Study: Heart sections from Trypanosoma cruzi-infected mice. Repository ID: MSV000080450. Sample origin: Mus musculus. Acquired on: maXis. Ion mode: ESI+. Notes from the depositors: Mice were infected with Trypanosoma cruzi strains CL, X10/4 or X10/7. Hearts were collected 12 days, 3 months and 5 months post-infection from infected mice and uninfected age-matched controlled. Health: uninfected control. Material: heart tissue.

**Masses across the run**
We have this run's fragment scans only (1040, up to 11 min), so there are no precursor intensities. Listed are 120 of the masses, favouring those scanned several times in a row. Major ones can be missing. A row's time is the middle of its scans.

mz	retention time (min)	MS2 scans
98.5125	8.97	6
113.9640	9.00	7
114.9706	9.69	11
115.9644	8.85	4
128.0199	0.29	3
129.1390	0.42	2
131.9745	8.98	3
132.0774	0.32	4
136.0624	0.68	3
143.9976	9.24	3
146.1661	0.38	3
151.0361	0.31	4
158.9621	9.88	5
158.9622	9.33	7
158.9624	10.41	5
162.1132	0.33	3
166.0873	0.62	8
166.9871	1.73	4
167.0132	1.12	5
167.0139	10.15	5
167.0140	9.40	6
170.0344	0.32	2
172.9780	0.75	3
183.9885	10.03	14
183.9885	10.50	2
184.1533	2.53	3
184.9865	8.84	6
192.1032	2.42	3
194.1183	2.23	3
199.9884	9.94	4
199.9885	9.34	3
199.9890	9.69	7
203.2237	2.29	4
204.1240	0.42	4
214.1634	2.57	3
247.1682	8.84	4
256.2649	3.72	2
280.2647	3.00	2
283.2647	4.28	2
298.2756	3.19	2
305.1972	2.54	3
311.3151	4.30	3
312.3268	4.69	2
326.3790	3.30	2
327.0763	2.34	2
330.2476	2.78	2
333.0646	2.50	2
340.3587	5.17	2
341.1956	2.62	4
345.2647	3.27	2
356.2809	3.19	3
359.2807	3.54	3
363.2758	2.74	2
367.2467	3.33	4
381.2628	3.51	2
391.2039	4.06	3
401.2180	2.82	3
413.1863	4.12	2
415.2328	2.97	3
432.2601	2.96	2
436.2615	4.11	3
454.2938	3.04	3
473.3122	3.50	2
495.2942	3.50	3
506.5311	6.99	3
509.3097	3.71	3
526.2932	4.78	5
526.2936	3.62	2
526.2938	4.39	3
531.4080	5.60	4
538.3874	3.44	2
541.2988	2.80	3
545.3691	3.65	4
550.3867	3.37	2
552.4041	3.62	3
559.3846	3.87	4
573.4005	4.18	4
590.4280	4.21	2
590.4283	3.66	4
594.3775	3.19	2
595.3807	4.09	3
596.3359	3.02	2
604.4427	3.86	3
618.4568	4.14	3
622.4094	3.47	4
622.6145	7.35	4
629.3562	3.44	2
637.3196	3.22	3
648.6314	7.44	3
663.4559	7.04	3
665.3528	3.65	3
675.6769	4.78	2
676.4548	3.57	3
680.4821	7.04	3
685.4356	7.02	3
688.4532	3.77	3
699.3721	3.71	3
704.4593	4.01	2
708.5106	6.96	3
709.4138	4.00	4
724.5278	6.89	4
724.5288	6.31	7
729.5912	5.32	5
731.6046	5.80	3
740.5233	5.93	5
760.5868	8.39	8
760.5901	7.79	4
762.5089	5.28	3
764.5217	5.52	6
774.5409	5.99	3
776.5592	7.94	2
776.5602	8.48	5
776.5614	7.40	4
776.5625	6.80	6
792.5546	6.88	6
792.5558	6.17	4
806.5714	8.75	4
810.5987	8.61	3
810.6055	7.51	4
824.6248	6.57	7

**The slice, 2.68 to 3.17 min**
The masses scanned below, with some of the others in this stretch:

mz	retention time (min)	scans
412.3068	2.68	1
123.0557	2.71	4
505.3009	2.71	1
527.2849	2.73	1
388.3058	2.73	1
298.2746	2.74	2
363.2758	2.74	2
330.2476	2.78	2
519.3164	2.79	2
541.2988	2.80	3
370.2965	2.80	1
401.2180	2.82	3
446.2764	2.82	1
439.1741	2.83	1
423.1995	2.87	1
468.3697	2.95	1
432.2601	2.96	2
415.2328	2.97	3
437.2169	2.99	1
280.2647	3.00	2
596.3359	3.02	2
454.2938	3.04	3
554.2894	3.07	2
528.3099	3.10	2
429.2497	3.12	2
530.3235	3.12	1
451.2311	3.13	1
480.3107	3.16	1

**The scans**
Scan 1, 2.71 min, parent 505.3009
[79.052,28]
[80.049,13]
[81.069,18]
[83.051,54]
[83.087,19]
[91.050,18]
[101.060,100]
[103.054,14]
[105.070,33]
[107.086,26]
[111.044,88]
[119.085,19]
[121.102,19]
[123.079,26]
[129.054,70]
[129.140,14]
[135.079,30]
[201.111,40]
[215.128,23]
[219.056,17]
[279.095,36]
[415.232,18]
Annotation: Fragments with one fitting formula: 129.140 C7H17N2+, 121.102 C9H13+, 107.086 C8H11+, 83.087 C6H11+, 83.051 C5H7O+. Formula: undetermined. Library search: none.

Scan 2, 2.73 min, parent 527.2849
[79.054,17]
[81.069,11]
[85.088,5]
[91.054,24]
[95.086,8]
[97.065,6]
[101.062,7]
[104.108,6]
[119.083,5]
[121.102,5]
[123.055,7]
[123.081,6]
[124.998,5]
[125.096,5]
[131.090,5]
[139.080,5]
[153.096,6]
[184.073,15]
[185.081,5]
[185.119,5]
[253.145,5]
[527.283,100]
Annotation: Fragments with one fitting formula: 121.102 C9H13+, 104.108 C5H14NO+, 101.062 C5H9O2+. Formula: undetermined. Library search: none.

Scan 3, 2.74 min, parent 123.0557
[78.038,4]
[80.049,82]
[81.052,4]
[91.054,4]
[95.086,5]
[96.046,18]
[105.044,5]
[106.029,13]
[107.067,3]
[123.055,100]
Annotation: Composition C6H7N2O+; not identified further. Likely class: Pyridines and derivatives. A better scan would help confirm this.
Fragment ions:
- 123.055: C6H7N2O+ (precursor)
- 106.029: C6H4NO+ loss of NH3
- 105.044: C6H5N2+ loss of H2O
- 96.046: C5H6NO+ loss of HCN
- 80.049: C5H6N+ loss of HNCO

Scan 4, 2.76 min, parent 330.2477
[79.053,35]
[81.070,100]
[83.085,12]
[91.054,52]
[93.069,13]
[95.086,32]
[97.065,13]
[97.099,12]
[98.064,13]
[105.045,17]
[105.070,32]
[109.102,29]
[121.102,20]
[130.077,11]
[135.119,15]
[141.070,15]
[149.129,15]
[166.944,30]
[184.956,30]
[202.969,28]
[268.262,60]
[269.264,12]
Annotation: Fragments with one fitting formula: 135.119 C10H15+, 121.102 C9H13+, 95.086 C7H11+, 83.085 C6H11+. Formula: undetermined. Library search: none.

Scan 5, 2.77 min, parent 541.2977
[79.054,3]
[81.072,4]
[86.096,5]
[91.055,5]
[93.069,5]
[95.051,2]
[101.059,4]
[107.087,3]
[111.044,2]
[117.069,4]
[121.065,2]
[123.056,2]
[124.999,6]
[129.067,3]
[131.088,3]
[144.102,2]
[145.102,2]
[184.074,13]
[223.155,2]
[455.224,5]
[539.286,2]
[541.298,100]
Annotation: Ion formula probably C27H46N2O7P+. Another ion of the same compound would help confirm this.
Fragment ions:
- 541.298: C27H46N2O7P+ (precursor)
- 455.224: C23H36O7P+ loss of C4H10N2
- 145.102: C11H13+
- 144.102: C7H14NO2+
- 129.067: C5H9N2O2+
- 121.065: C8H9O+
- 117.069: C9H9+
- 111.044: C6H7O2+
- 107.087: C8H11+
- 101.059: C5H9O2+
- 93.069: C7H9+
- 91.055: C7H7+
- 86.096: C5H12N+
- 81.072: C6H9+
- 79.054: C6H7+

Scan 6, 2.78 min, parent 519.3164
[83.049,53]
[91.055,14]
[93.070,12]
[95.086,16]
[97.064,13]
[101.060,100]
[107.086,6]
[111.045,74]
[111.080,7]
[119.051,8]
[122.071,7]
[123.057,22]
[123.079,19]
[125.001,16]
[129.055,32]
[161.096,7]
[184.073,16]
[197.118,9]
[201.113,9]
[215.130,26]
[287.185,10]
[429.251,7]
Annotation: Fragments with one fitting formula: 93.070 C7H9+. Formula: undetermined. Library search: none.

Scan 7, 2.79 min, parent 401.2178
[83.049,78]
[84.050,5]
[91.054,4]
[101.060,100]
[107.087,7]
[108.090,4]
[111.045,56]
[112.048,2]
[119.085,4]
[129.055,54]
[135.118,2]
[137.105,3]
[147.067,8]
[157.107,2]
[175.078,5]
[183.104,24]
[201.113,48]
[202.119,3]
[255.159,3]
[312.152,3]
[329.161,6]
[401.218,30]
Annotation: [M+H]+ of C20H32O8, probably (AA-BD)2 cylic, O=C1CCCCC(=O)OCCCCOC(=O)CCCCC(=O)OCCCCO1. Likely class: Carboxylic acids and derivatives.
Fragment ions:
- 329.161: C16H25O7+ loss of C4H8O
- 201.113: C10H17O4+
- 147.067: C6H11O4+
- 129.055: C6H9O3+
- 111.045: C6H7O2+
- 107.087: C8H11+
- 101.060: C5H9O2+
- 91.054: C7H7+
- 83.049: C5H7O+
Possible structures for C20H32O8 [M+H]+ (probability):
- (AA-BD)2 cylic, O=C1CCCCC(=O)OCCCCOC(=O)CCCCC(=O)OCCCCO1 (0.74)
- something else (0.26)

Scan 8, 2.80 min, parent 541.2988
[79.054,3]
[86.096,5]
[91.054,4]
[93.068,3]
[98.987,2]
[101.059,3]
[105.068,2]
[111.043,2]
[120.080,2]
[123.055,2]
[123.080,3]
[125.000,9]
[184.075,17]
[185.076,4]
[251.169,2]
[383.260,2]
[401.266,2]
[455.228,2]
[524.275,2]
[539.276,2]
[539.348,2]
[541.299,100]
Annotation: Ion formula probably C27H46N2O7P+. Another ion of the same compound would help confirm this.
Fragment ions:
- 541.299: C27H46N2O7P+ (precursor)
- 524.275: C27H43NO7P+ loss of NH3
- 455.228: C22H36N2O6P+ loss of C5H10O
- 123.080: C8H11O+
- 123.055: C6H7N2O+
- 120.080: C8H10N+
- 111.043: C6H7O2+
- 105.068: C8H9+
- 101.059: C5H9O2+
- 93.068: C7H9+
- 91.054: C7H7+
- 86.096: C5H12N+
- 79.054: C6H7+

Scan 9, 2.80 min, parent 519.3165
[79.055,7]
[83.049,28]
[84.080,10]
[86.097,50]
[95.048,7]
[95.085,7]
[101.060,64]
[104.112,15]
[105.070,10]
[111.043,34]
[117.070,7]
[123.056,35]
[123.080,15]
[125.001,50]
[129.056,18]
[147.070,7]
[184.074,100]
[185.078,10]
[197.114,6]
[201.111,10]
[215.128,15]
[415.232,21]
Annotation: Fragments with one fitting formula: 86.097 C5H12N+, 84.080 C5H10N+, 79.055 C6H7+. Ranked ion formulas (unconfirmed): C25H48N2O7P+ 0.12. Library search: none.

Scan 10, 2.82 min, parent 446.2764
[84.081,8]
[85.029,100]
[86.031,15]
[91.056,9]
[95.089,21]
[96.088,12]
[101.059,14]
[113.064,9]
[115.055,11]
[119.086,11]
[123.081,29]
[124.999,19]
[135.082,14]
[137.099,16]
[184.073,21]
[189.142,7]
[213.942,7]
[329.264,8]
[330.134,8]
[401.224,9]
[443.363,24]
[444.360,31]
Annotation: Fragments with one fitting formula: 85.029 C4H5O2+, 84.081 C5H10N+. Formula: undetermined. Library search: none.

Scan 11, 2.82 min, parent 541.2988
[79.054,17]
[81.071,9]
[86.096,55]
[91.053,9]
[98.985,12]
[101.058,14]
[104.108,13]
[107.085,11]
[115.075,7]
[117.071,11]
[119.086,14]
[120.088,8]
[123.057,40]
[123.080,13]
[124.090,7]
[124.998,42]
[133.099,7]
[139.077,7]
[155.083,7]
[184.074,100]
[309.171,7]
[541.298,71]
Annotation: Fragments with one fitting formula: 104.108 C5H14NO+, 86.096 C5H12N+, 81.071 C6H9+. Formula: undetermined. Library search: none.

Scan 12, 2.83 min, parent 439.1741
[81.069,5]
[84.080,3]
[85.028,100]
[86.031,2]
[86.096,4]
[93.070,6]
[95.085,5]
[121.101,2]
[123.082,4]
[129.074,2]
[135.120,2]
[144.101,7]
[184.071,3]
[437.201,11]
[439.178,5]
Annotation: Appears at about the same time as scan 7, and together they fit one molecule, C20H32O8, as [M+H]+ there and [M+K]+ here. Tentatively (AA-BD)2 cylic, O=C1CCCCC(=O)OCCCCOC(=O)CCCCC(=O)OCCCCO1 (C20H32O8, [M+K]+). Another ion of the same compound would help confirm this.
Fragment ions:
- 439.178: C20H32KO8+ (precursor)
- 95.085: C7H11+
- 93.070: C7H9+
- 85.028: C4H5O2+
- 81.069: C6H9+

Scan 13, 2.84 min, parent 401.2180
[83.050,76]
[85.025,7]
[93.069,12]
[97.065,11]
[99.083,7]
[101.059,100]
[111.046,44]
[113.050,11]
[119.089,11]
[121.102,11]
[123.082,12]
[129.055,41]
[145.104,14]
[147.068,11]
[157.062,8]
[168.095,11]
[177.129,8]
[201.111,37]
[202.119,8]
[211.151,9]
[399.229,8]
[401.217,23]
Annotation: [M+H]+ of C20H32O8, probably (AA-BD)2 cylic, O=C1CCCCC(=O)OCCCCOC(=O)CCCCC(=O)OCCCCO1. Likely class: Carboxylic acids and derivatives. A better scan would help confirm this.
Fragment ions:
- 401.217: C20H33O8+ (precursor)
- 201.111: C10H17O4+
- 177.129: C12H17O+
- 129.055: C6H9O3+
- 123.082: C8H11O+
- 121.102: C9H13+
- 111.046: C6H7O2+
- 101.059: C5H9O2+
- 97.065: C6H9O+
- 93.069: C7H9+
- 83.050: C5H7O+
Possible structures for C20H32O8 [M+H]+ (probability):
- (AA-BD)2 cylic, O=C1CCCCC(=O)OCCCCOC(=O)CCCCC(=O)OCCCCO1 (0.72)
- something else (0.28)

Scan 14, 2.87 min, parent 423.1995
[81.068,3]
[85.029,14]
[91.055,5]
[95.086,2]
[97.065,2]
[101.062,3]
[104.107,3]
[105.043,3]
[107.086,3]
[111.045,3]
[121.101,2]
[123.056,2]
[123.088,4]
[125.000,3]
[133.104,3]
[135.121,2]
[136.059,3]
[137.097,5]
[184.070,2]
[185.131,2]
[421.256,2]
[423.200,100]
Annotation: Appears at about the same time as scan 7, and the two masses fit one molecule, C20H32O8, as [M+H]+ there and [M+Na]+ here. [M+Na]+ of C20H32O8, probably (AA-BD)2 cylic, O=C1CCCCC(=O)OCCCCOC(=O)CCCCC(=O)OCCCCO1. Likely class: Carboxylic acids and derivatives. Another ion of the same compound would help confirm this.
Fragment ions:
- 423.200: C20H32NaO8+ (precursor)
- 137.097: C9H13O+
- 121.101: C9H13+
- 111.045: C6H7O2+
- 107.086: C8H11+
- 101.062: C5H9O2+
- 97.065: C6H9O+
- 95.086: C7H11+
- 91.055: C7H7+
- 85.029: C4H5O2+

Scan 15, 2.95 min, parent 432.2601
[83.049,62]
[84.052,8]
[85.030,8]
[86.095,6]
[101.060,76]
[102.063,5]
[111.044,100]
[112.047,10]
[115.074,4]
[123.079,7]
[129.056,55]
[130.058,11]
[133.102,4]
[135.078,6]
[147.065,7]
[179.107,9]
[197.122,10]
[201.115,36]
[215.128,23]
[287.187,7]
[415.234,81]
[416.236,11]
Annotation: Composition C21H38NO8+; not identified further.
Fragment ions:
- 415.234: C21H35O8+ loss of NH3
- 287.187: C15H27O5+
- 215.128: C11H19O4+
- 179.107: C11H15O2+
- 147.065: C6H11O4+
- 133.102: C10H13+
- 129.056: C6H9O3+
- 123.079: C8H11O+
- 115.074: C6H11O2+
- 111.044: C6H7O2+
- 101.060: C5H9O2+
- 83.049: C5H7O+

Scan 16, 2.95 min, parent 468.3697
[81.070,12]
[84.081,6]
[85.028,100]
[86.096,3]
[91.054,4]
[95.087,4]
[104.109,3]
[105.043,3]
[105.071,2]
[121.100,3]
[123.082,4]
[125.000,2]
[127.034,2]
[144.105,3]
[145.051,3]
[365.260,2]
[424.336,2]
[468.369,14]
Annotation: Composition C27H50NO5+; not identified further. Likely class: Fatty Acyls.
Fragment ions:
- 468.369: C27H50NO5+ (precursor)
- 85.028: C4H5O2+
- 84.081: C5H10N+
- 81.070: C6H9+

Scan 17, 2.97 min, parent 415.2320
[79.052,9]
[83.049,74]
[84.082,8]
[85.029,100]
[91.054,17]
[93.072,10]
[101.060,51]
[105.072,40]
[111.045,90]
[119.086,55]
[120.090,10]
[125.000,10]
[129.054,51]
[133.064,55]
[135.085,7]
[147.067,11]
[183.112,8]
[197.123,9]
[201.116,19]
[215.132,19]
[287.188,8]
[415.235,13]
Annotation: Composition C21H35O8+; not identified further. Another ion of the same compound would help confirm this.
Fragment ions:
- 415.235: C21H35O8+ (precursor)
- 287.188: C15H27O5+
- 147.067: C6H11O4+
- 133.064: C9H9O+
- 129.054: C6H9O3+
- 119.086: C9H11+
- 111.045: C6H7O2+
- 101.060: C5H9O2+
- 91.054: C7H7+
- 85.029: C4H5O2+
- 83.049: C5H7O+

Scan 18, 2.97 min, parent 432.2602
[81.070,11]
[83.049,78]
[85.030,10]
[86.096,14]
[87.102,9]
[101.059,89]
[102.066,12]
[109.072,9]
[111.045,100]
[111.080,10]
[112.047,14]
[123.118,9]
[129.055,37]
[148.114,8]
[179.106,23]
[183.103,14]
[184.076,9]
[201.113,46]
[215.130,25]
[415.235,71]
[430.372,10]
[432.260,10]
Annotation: Likely formula C21H34O8 ([M+NH4]+, ion C21H38NO8+). A better scan would help confirm this.
Fragment ions:
- 432.260: C21H38NO8+ (precursor)
- 415.235: C21H35O8+ loss of NH3
- 215.130: C11H19O4+
- 201.113: C10H17O4+
- 183.103: C10H15O3+
- 179.106: C11H15O2+
- 129.055: C6H9O3+
- 123.118: C9H15+
- 111.080: C7H11O+
- 111.045: C6H7O2+
- 101.059: C5H9O2+
- 83.049: C5H7O+
- 81.070: C6H9+

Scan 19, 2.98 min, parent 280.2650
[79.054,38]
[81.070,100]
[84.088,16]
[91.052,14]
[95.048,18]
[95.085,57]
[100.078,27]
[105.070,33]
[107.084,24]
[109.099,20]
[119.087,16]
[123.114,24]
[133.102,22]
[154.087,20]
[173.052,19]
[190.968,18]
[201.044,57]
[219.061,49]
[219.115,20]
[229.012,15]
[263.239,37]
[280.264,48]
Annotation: Ion formula probably C18H34NO+. Some main peaks are unassigned, so the spectrum may be mixed.

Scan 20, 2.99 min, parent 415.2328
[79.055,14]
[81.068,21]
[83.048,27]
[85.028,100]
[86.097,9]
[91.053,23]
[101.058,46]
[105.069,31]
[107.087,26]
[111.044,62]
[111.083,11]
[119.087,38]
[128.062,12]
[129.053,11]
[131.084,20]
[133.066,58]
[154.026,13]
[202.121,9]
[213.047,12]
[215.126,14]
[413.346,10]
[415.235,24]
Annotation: Comes out with scan 18, and the two masses fit one molecule, C21H34O8, as [M+NH4]+ there and [M+H]+ here. So this ion is probably C21H35O8+.
Fragment ions:
- 415.235: C21H35O8+ (precursor)
- 215.126: C11H19O4+
- 133.066: C9H9O+
- 131.084: C10H11+
- 129.053: C6H9O3+
- 119.087: C9H11+
- 111.044: C6H7O2+
- 107.087: C8H11+
- 105.069: C8H9+
- 101.058: C5H9O2+
- 91.053: C7H7+
- 85.028: C4H5O2+
- 83.048: C5H7O+
- 81.068: C6H9+
- 79.055: C6H7+

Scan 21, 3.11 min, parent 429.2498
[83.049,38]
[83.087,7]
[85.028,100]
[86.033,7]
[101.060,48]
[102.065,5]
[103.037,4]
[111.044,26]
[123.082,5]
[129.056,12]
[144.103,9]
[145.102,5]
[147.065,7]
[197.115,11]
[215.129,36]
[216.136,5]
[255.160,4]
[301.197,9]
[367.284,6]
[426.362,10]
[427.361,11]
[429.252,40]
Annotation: Fragments with one fitting formula: 83.087 C6H11+. Ranked ion formulas (unconfirmed): C23H33N4O4+ 0.11. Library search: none.

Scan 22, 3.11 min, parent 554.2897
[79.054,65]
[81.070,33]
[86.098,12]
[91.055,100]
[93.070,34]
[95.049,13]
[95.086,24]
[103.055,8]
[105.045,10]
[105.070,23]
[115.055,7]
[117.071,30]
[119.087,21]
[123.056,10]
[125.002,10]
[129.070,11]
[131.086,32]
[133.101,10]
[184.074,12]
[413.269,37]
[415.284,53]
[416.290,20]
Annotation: Precursor loses C2H8NO4P to 413.269. Fragments with one fitting formula: 86.098 C5H12N+. Formula: undetermined. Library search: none.

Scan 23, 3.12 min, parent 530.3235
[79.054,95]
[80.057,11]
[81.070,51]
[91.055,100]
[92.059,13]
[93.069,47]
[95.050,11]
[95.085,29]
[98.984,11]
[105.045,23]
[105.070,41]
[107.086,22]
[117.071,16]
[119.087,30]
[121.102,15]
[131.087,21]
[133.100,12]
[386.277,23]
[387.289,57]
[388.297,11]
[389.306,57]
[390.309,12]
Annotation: Lipid: LPE 22:4 (C27H48NO7P, [M+H]+).
Fragment ions:
- 389.306: C25H41O3+
- 388.297: C21H43NO3P+
- 387.289: C25H39O3+
- 133.100: C10H13+
- 131.087: C10H11+
- 121.102: C9H13+
- 119.087: C9H11+
- 117.071: C9H9+
- 107.086: C8H11+
- 105.070: C8H9+
- 98.984: H4O4P+
- 95.085: C7H11+
- 95.050: C6H7O+
- 93.069: C7H9+
- 91.055: C7H7+
- 81.070: C6H9+
- 79.054: C6H7+

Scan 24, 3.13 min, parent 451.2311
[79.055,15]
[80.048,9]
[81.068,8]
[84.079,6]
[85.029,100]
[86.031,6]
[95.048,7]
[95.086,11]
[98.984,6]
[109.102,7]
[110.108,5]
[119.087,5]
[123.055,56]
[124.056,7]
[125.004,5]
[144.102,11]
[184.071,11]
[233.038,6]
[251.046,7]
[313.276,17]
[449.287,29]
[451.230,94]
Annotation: Fragments with one fitting formula: 109.102 C8H13+, 84.079 C5H10N+, 79.055 C6H7+. Formula: undetermined. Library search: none.

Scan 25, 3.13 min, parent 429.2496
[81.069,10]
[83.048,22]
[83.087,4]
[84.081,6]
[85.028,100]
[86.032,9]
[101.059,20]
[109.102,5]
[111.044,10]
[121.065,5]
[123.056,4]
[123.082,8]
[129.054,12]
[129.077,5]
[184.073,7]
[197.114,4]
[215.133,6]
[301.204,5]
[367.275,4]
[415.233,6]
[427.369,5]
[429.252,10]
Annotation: Ion formula probably C22H37O8+.
Fragment ions:
- 429.252: C22H37O8+ (precursor)
- 415.233: C21H35O8+ loss of CH2
- 301.204: C16H29O5+
- 129.054: C6H9O3+
- 123.082: C8H11O+
- 121.065: C8H9O+
- 111.044: C6H7O2+
- 109.102: C8H13+
- 101.059: C5H9O2+
- 85.028: C4H5O2+
- 83.087: C6H11+
- 83.048: C5H7O+
- 81.069: C6H9+

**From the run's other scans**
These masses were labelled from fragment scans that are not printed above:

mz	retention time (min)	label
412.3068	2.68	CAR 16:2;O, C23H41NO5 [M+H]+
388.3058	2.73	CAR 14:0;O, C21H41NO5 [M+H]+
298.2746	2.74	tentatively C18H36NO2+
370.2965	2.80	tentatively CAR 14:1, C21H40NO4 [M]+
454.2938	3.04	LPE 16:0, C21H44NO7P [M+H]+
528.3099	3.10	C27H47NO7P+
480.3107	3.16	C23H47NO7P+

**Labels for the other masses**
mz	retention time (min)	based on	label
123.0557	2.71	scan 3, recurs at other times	probably C6H7N2O+ (perhaps background, or a peak's tail)
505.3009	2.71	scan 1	unassigned
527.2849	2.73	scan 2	unassigned
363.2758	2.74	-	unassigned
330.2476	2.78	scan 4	unassigned
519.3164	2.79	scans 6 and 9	unassigned
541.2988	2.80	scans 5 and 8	tentatively C27H46N2O7P+
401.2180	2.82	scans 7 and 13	likely (AA-BD)2 cylic, C20H32O8 [M+H]+, usually a lab contaminant
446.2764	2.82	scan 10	unassigned
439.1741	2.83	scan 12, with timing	probably [M+K]+ of the molecule that gives 401.2180 (likely (AA-BD)2 cylic), usually a lab contaminant
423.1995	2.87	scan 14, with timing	probably [M+Na]+ of the molecule that gives 401.2180 (likely (AA-BD)2 cylic), usually a lab contaminant
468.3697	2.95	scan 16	C27H50NO5+
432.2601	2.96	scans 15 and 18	probably C21H34O8 [M+NH4]+
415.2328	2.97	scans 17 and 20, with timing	probably [M+H]+ of the molecule that gives 432.2601 (C21H34O8)
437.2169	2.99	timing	probably [M+Na]+ of the molecule that gives 432.2601 (C21H34O8)
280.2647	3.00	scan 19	tentatively C18H34NO+ (the spectrum may be mixed)
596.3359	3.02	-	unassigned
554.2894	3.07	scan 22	unassigned
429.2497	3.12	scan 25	tentatively C22H37O8+
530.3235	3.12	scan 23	LPE 22:4, C27H48NO7P [M+H]+
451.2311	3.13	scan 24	unassigned

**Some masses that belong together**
- At 2.82 min, 3 masses probably come from one molecule, likely (AA-BD)2 cylic (C20H32O8), usually a lab contaminant: 401.2180 [M+H]+, 423.1995 [M+Na]+ and 439.1741 [M+K]+.
- At 2.96 min, 3 masses probably come from one molecule, C21H34O8: 432.2601 [M+NH4]+, 415.2328 [M+H]+ and 437.2169 [M+Na]+.